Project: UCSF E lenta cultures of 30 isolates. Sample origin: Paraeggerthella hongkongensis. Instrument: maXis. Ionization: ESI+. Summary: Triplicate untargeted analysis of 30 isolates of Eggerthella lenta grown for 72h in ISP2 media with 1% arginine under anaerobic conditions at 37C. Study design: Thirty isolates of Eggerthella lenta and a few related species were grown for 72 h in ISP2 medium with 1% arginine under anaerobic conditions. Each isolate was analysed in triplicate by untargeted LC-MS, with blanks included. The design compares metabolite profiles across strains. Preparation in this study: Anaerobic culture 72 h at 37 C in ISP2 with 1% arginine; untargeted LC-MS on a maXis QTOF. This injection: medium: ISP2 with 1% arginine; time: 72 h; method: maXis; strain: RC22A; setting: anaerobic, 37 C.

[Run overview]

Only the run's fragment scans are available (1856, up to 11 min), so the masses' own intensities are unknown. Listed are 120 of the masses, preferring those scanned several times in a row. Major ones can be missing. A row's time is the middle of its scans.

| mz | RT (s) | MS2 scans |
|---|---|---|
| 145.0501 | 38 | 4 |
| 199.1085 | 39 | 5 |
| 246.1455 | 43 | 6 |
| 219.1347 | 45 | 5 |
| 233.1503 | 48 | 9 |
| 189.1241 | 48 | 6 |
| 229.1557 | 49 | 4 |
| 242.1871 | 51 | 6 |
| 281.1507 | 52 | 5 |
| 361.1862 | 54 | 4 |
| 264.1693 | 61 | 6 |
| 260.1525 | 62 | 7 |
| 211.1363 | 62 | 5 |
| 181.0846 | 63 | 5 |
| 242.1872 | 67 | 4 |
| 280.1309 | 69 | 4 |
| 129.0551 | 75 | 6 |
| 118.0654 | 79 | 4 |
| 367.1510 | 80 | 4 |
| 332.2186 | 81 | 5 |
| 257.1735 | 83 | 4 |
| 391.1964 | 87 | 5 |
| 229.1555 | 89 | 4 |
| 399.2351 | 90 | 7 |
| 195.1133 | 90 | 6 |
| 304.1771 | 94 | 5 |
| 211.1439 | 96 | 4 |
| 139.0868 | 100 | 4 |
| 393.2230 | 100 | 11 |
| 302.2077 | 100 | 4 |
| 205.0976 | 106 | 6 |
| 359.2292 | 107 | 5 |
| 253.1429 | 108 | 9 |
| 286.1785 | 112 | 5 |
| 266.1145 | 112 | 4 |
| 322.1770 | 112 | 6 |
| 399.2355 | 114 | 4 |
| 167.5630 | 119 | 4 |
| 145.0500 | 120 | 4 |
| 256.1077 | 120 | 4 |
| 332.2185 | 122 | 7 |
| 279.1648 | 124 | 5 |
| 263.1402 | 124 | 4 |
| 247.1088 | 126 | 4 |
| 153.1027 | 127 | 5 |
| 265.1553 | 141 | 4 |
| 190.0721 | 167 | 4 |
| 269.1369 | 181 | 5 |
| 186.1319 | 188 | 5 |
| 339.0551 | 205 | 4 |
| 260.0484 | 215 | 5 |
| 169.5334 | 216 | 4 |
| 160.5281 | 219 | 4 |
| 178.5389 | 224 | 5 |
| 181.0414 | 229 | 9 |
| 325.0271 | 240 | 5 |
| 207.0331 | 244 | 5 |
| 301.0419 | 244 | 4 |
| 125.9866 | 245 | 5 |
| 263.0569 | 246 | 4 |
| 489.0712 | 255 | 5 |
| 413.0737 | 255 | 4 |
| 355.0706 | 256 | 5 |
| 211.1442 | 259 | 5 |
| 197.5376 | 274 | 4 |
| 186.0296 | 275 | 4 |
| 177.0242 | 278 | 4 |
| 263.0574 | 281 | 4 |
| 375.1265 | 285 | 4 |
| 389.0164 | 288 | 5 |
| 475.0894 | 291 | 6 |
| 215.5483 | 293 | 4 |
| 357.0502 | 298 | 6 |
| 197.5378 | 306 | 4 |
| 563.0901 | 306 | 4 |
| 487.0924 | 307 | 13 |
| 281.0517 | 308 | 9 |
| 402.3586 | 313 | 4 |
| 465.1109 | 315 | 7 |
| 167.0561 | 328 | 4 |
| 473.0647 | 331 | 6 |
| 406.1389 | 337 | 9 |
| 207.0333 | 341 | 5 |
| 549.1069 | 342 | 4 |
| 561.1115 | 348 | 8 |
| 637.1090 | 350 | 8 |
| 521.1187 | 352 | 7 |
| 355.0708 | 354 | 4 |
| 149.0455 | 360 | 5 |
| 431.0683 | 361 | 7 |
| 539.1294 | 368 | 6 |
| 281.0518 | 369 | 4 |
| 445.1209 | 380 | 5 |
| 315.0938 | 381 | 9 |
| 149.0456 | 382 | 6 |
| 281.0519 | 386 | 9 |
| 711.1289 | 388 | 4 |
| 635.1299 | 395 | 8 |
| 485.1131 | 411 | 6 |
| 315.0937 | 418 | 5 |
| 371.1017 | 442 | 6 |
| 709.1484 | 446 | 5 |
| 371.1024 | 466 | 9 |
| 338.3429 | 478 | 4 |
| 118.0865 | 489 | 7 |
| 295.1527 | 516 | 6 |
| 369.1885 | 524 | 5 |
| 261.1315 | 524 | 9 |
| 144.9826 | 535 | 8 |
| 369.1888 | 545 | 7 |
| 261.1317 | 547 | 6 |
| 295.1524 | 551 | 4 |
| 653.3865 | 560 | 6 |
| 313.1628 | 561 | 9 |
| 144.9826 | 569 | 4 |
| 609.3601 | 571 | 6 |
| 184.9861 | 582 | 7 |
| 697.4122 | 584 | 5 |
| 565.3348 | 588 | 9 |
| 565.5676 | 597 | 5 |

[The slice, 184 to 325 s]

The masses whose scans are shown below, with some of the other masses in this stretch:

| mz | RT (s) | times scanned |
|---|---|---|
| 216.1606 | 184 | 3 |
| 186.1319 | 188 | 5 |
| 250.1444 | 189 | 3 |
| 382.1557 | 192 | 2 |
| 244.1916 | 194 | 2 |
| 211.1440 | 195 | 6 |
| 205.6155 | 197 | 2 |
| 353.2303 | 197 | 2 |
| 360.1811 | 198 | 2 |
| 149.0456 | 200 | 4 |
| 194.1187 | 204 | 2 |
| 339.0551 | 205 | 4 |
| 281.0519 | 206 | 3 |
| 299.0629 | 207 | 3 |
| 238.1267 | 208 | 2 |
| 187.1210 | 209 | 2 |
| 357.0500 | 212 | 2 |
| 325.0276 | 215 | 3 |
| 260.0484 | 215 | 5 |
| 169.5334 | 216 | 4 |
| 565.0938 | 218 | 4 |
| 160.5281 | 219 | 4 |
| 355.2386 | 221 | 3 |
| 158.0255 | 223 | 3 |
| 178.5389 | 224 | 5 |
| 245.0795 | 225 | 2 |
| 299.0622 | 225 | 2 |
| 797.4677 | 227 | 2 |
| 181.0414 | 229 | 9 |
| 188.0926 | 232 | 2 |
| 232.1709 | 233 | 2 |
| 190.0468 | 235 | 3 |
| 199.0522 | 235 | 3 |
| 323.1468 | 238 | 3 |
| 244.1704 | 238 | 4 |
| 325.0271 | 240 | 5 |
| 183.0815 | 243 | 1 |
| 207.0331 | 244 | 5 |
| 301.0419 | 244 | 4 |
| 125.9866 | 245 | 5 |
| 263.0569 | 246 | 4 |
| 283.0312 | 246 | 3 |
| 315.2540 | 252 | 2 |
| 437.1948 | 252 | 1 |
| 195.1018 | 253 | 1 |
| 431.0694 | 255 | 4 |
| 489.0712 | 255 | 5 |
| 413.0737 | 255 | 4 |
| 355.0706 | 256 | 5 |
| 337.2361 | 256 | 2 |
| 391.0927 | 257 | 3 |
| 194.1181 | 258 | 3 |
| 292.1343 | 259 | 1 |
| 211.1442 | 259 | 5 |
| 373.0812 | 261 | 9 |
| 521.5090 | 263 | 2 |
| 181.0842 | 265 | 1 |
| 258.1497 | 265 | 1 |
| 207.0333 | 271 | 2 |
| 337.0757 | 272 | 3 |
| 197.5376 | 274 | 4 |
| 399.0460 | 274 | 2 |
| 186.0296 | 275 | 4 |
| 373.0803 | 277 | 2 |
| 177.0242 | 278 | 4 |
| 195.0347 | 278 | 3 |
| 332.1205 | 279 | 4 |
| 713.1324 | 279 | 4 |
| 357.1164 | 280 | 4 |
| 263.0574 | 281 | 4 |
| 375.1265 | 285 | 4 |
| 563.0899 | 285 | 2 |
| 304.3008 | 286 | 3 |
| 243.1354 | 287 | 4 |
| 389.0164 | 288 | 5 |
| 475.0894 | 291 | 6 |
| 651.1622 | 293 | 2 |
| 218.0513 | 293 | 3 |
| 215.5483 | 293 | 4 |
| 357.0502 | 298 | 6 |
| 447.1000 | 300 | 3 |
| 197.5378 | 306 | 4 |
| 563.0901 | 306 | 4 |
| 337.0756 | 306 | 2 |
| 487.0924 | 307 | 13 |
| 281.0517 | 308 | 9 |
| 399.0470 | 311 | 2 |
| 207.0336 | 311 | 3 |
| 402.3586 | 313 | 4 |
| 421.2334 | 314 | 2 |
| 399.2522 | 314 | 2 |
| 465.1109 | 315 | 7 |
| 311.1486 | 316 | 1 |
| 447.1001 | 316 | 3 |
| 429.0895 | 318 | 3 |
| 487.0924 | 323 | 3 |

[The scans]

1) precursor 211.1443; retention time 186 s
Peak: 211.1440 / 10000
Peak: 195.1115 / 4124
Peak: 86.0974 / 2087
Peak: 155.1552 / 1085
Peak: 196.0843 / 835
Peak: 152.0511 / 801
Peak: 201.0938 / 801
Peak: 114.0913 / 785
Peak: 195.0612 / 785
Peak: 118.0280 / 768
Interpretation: Best ion formula, uncertain: C11H19N2O2+.

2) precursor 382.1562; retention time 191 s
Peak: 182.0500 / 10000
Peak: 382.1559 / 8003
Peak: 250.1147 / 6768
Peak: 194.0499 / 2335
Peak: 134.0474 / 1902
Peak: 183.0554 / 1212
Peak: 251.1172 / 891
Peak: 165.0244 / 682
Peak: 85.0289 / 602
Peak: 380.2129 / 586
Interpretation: [M+H]+ of C16H23N5O4S, probably CSc1nc(NCC=C(C)C)c2ncn(C3OC(CO)C(O)C3O)c2n1. Class: Purine nucleosides.
Candidates for C16H23N5O4S [M+H]+, with the chance of each: CSc1nc(NCC=C(C)C)c2ncn(C3OC(CO)C(O)C3O)c2n1 0.74; something else 0.26
Assigned peaks: 382.1559: precursor; 250.1147: C13H18N2OS+•; 165.0244: C6H5N4S+; 134.0474: C5H4N5+; 85.0289: C4H5O2+

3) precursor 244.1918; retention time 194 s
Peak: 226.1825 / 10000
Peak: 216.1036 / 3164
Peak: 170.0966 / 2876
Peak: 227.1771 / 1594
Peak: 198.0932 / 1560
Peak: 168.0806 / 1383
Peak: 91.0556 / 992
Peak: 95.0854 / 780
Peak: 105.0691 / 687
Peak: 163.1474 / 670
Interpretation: Best ion formula, uncertain: C13H26NO3+.

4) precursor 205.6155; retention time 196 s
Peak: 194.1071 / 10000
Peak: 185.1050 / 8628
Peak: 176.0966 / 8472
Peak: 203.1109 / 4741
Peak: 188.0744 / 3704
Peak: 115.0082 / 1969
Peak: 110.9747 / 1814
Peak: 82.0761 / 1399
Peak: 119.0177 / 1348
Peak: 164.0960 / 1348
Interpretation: Not annotated.

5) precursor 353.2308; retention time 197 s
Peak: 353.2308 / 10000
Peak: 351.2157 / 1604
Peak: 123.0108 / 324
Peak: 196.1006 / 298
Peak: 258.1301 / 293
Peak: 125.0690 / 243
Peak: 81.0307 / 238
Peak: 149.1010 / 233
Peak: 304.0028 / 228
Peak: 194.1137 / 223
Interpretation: No confident match or formula.

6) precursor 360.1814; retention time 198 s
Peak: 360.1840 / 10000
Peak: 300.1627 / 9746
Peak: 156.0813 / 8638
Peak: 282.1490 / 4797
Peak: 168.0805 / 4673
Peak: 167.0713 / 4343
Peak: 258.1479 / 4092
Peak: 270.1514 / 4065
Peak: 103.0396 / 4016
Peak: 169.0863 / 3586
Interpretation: By mass alone: 156.0813 C11H10N+, 103.0396 C4H7O3+.

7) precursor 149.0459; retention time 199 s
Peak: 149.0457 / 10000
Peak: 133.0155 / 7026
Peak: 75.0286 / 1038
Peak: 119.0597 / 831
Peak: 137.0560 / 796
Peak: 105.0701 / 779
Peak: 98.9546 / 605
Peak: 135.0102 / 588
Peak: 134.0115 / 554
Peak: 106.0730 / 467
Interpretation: Likely formula C6H12S2 ([M+H]+, ion C6H13S2+). This scan alone may not settle the call.
Candidates for C6H12S2 [M+H]+, with the chance of each: Allyl propyl disulfide, C=CCSSCCC 0.09; 2,2-dimethyl-1,3-dithiane, CC1(C)SCCCS1 0.09; something else 0.82
Assigned peaks: 149.0457: precursor; 133.0155: C5H9S2+ (loss of CH4)

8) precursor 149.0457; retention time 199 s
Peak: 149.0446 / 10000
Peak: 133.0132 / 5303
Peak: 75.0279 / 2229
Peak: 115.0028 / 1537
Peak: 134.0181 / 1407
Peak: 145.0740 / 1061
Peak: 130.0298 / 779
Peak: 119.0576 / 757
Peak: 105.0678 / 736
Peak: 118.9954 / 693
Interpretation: Best ion formula, uncertain: C5H9O5+. This scan alone may not settle the call.

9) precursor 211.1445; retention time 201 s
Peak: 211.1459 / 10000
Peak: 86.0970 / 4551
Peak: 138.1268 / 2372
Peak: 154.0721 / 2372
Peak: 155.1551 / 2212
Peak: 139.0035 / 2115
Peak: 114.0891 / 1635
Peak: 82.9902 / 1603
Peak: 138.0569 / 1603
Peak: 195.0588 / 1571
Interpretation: Tentatively Cyclo(proline-leucine), CC(C)CC1NC(=O)C2CCCN2C1=O or a related isomer (C11H18N2O2, [M+H]+).

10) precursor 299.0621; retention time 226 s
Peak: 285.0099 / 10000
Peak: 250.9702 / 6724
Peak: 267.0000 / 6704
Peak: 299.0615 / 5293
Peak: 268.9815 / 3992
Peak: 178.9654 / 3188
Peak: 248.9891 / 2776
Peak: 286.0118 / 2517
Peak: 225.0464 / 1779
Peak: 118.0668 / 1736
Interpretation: No annotation.

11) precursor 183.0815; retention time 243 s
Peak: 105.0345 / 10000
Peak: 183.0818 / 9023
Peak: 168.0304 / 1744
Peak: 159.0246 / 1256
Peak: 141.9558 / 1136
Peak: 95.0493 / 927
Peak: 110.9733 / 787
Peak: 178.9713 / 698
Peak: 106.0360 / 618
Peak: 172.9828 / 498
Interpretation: [M+H]+ of C13H10O; best candidate, uncertain: Benzophenone, O=C(c1ccccc1)c1ccccc1. Class: Benzene and substituted derivatives.
Candidates for C13H10O [M+H]+, with the chance of each: Benzophenone, O=C(c1ccccc1)c1ccccc1 0.58; something else 0.42
Assigned peaks: 183.0818: precursor; 105.0345: C7H5O+ (loss of C6H6); 95.0493: C6H7O+ (loss of C7H4)

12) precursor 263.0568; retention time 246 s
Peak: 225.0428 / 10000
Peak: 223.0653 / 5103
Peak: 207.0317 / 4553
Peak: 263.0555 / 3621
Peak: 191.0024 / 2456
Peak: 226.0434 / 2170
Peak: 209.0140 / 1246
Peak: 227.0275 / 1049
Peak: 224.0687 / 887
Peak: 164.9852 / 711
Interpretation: Reads as siloxane background ion.

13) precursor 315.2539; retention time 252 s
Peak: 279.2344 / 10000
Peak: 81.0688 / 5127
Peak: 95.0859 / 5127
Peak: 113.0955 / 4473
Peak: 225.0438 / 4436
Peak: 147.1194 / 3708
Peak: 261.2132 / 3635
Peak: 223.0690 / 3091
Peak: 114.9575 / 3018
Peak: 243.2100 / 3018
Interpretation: The ion is C18H35O4+.

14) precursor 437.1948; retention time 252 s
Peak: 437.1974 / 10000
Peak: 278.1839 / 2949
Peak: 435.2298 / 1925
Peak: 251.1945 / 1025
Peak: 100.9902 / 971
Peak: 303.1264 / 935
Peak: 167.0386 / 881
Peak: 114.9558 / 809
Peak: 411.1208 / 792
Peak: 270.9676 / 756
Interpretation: The ion is C24H30NaO6+. Another ion of the same compound would help confirm this.

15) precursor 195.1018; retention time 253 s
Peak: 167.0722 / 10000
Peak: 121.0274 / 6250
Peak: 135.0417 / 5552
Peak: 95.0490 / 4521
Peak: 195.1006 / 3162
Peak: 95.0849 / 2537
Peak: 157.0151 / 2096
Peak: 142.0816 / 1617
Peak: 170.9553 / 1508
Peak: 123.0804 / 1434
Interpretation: Likely formula C11H14O3 ([M+H]+, ion C11H15O3+). Much of the strong signal is not assigned to this ion.

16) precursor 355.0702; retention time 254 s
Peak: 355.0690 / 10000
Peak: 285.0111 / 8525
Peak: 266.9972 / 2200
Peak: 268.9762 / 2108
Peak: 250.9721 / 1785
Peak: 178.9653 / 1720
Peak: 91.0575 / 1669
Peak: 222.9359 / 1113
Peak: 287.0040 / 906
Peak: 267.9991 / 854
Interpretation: Reads as siloxane background ion. This scan alone may not settle the call.

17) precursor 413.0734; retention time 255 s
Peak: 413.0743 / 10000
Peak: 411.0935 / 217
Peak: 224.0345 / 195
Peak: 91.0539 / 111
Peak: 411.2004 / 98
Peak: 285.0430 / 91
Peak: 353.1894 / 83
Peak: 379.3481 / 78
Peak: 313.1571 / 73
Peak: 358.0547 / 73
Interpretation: By mass alone: 91.0539 C7H7+.

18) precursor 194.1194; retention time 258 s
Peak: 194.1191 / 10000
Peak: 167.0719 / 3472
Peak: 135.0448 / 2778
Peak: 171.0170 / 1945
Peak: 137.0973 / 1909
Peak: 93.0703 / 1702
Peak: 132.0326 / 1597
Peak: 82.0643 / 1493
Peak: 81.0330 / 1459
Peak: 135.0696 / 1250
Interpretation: Best ion formula, uncertain: C11H16NO2+. This scan alone may not settle the call.

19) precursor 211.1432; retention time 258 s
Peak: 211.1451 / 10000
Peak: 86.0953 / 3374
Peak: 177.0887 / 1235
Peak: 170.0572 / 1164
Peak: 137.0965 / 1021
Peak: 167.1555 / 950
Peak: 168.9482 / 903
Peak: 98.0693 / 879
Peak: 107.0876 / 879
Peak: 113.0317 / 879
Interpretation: Best ion formula, uncertain: C11H19N2O2+. This scan alone may not settle the call.

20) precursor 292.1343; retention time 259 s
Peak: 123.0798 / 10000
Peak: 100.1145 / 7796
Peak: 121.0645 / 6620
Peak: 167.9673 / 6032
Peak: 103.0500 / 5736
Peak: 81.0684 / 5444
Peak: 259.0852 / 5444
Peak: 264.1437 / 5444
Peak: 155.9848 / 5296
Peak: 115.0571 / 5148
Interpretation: By mass alone: 103.0500 C3H7N2O2+.

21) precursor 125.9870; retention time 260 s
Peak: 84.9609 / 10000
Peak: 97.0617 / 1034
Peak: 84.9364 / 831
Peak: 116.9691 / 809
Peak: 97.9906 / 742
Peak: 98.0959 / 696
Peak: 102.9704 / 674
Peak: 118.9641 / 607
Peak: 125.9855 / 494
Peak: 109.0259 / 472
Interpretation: Reads as inorganic or metal-containing ion.

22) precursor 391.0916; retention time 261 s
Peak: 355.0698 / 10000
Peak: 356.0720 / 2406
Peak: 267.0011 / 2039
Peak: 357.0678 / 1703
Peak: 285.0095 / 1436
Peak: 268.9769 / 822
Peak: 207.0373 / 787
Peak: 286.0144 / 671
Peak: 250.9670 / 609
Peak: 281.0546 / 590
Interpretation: Reads as siloxane background ion.

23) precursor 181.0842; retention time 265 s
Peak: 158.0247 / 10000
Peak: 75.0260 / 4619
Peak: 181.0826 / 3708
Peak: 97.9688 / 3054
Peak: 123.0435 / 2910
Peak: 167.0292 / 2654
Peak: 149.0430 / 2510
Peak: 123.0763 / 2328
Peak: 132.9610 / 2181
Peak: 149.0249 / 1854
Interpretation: Not annotated.

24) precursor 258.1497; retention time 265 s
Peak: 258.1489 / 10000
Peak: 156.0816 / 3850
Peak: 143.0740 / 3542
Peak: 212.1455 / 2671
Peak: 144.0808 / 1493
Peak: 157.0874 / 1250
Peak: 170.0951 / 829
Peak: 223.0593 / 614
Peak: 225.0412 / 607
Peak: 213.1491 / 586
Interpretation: Likely formula C16H19NO2 ([M+H]+, ion C16H20NO2+).
Candidates for C16H19NO2 [M+H]+, with the chance of each: 4-methyl-2-(naphthalen-2-ylamino)pentanoic acid, CC(C)CC(Nc1ccc2ccccc2c1)C(=O)O 0.15; something else 0.85
Assigned peaks: 258.1489: precursor; 212.1455: C15H18N+ (loss of CH2O2); 156.0816: C11H10N+; 144.0808: C10H10N+; 143.0740: C10H9N+•

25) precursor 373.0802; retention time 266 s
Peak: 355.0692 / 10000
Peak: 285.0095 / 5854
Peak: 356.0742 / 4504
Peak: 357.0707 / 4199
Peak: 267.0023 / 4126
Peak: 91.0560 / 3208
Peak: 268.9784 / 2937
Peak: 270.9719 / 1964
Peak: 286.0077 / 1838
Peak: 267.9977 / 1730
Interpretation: Reads as siloxane background ion.

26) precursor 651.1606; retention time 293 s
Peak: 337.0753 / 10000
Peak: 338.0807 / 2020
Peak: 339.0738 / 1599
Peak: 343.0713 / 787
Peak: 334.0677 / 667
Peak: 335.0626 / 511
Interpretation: Formula candidates: C26H35O17S+ 0.23.

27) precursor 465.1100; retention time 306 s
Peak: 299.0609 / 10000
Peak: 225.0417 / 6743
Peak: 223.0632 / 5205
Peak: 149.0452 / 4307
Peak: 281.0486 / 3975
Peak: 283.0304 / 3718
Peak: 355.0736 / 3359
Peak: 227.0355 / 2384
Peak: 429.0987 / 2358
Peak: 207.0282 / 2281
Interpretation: Not annotated.

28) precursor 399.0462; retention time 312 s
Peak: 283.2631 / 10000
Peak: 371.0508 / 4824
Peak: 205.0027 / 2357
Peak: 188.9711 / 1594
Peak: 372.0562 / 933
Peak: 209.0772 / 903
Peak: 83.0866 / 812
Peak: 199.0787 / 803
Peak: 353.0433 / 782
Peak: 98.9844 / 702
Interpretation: Precursor loses CO to 371.0508. By mass alone: 83.0866 C6H11+.

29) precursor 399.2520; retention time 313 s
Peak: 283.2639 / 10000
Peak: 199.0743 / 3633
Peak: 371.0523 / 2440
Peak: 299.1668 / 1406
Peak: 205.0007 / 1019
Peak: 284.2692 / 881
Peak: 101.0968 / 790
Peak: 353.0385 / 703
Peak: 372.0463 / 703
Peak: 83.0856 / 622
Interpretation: Best ion formula, uncertain: C18H40O7P+. Much of the strong signal is not assigned to this ion.

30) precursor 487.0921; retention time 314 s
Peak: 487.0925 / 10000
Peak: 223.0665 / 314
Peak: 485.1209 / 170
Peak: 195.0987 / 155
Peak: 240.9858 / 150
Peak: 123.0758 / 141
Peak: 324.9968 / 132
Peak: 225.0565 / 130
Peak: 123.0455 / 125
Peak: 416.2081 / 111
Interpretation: By mass alone: 123.0455 C7H7O2+.

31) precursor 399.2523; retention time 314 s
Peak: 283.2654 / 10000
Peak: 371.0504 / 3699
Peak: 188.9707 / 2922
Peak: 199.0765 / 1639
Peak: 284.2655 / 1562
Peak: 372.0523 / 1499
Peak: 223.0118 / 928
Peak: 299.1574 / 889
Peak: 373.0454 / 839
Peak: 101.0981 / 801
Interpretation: Best ion formula, uncertain: C18H40O7P+. Much of the strong signal is not assigned to this ion.

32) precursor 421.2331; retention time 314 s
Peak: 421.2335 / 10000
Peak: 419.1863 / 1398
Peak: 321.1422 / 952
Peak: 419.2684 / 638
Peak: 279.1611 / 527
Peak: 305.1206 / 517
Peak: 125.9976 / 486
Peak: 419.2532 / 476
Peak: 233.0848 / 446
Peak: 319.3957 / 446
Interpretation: Best ion formula, uncertain: C18H39NaO7P+.

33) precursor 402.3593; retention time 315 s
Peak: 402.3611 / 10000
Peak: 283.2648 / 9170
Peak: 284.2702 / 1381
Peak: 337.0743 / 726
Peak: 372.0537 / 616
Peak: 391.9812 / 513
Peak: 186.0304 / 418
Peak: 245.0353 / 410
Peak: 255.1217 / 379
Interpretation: Best ion formula, uncertain: C23H48NO4+.
Assigned peaks: 402.3611: precursor; 283.2648: C18H35O2+

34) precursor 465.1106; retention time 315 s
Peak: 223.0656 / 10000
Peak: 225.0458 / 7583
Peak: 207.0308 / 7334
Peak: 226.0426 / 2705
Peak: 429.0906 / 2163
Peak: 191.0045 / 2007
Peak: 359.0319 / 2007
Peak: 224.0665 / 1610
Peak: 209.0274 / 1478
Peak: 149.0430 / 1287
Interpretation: Reads as siloxane background ion.

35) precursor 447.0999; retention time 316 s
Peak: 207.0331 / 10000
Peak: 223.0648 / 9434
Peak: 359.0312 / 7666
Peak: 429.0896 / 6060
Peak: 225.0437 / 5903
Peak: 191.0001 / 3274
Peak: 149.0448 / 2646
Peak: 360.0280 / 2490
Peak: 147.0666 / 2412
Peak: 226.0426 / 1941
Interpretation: Reads as siloxane background ion.

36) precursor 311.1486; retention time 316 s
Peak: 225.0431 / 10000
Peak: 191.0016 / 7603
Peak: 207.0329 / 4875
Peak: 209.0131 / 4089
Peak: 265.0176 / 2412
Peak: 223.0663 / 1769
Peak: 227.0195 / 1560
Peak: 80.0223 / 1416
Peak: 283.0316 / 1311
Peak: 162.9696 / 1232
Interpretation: No confident match or formula.

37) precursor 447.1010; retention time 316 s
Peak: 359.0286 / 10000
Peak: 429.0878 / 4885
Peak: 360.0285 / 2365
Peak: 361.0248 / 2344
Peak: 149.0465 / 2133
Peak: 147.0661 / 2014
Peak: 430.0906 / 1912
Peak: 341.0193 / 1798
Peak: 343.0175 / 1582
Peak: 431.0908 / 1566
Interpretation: Reads as siloxane background ion.

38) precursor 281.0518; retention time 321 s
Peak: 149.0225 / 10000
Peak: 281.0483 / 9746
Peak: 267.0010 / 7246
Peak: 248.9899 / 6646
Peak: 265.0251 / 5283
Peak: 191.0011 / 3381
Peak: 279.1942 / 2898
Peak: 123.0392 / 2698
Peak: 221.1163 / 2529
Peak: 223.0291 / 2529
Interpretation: Unassigned.

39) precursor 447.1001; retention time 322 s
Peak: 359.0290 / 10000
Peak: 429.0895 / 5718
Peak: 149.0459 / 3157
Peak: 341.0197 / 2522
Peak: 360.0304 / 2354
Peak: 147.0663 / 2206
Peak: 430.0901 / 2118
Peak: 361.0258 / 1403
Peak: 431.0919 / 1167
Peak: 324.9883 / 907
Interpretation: Reads as siloxane background ion.

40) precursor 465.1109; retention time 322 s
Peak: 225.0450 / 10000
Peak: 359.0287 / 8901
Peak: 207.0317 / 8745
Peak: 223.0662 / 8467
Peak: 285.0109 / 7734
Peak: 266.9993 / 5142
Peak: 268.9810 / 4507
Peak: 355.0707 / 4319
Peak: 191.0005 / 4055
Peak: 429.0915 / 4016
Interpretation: Reads as siloxane background ion.

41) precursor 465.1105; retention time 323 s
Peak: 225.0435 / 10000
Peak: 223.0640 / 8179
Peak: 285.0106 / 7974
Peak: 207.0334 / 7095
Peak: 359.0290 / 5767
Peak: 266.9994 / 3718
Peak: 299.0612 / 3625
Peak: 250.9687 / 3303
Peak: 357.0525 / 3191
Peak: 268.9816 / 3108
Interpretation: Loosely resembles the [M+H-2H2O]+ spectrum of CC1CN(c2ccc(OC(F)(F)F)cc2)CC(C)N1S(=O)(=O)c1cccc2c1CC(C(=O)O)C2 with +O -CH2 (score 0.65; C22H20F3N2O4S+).

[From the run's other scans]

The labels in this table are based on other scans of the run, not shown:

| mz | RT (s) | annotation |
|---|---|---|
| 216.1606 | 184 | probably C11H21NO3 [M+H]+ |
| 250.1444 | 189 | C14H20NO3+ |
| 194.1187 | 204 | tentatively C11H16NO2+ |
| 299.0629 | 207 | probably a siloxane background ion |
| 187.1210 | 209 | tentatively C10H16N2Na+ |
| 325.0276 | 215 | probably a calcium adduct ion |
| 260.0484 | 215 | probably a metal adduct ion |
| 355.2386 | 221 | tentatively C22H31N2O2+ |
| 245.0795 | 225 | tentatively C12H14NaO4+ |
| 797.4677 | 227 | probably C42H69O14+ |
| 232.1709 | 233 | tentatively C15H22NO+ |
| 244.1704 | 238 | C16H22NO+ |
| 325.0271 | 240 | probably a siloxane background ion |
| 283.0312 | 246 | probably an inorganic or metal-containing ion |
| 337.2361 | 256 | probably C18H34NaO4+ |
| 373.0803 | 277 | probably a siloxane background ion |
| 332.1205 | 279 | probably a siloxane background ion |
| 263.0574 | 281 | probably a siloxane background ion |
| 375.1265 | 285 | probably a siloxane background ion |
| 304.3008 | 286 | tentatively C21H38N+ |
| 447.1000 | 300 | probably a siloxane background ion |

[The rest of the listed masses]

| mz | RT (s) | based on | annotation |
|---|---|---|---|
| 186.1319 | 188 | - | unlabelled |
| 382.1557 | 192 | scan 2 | likely CSc1nc(NCC=C(C)C)c2ncn(C3OC(CO)C(O)C3O)c2n1, C16H23N5O4S [M+H]+ |
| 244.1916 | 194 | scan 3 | tentatively C13H26NO3+ |
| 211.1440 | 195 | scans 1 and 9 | tentatively Cyclo(proline-leucine) or an isomer, C11H18N2O2 [M+H]+ |
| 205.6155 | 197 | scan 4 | unlabelled |
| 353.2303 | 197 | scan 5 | unlabelled |
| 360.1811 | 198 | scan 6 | unlabelled |
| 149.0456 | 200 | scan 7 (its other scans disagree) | probably C6H12S2 [M+H]+ |
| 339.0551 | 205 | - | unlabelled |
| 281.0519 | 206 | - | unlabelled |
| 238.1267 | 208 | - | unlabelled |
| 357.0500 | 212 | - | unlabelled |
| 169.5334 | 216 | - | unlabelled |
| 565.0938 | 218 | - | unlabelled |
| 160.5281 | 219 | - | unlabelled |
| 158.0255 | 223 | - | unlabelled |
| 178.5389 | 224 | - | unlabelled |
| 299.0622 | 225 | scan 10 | unlabelled |
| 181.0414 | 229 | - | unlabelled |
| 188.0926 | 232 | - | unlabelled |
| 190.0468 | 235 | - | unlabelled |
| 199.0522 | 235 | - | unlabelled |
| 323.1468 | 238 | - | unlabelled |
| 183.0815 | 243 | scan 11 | tentatively Benzophenone, C13H10O [M+H]+, usually a lab contaminant |
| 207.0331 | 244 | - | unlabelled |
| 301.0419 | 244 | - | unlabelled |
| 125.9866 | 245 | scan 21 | probably an inorganic or metal-containing ion |
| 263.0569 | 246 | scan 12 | probably a siloxane background ion |
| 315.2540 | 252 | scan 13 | probably C18H35O4+ |
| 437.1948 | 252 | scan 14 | probably C24H30NaO6+ |
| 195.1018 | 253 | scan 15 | probably C11H14O3 [M+H]+ (the spectrum may be mixed) |
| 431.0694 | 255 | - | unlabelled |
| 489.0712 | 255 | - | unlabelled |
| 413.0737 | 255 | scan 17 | unlabelled |
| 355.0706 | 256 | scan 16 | probably a siloxane background ion |
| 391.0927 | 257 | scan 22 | probably a siloxane background ion |
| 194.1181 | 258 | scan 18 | tentatively C11H16NO2+ |
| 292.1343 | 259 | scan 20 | unlabelled |
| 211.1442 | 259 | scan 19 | tentatively C11H19N2O2+ |
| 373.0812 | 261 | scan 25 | probably a siloxane background ion |
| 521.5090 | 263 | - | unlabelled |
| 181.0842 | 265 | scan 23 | unlabelled |
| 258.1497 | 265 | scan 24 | probably C16H19NO2 [M+H]+ |
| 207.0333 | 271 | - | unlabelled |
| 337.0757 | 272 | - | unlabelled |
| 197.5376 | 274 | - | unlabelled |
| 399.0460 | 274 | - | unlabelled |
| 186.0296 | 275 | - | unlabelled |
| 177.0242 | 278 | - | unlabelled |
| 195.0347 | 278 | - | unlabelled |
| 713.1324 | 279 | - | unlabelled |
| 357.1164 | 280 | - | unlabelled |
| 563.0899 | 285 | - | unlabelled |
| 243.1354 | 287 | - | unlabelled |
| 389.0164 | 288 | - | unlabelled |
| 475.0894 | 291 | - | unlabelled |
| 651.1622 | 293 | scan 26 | unlabelled |
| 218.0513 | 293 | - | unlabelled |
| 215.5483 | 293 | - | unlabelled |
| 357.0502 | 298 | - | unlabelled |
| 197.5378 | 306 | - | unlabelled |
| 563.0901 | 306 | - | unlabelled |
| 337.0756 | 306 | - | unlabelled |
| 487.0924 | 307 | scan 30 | unlabelled |
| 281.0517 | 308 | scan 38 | unlabelled |
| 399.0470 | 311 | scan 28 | unlabelled |
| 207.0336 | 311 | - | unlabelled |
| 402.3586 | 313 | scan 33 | tentatively C23H48NO4+ |
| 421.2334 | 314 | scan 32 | tentatively C18H39NaO7P+ |
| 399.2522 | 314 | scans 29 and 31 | tentatively C18H40O7P+ (the spectrum may be mixed) |
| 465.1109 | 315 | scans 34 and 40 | probably a siloxane background ion |
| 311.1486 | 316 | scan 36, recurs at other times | unlabelled (perhaps background, or a peak's tail) |
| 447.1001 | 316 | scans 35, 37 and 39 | probably a siloxane background ion |
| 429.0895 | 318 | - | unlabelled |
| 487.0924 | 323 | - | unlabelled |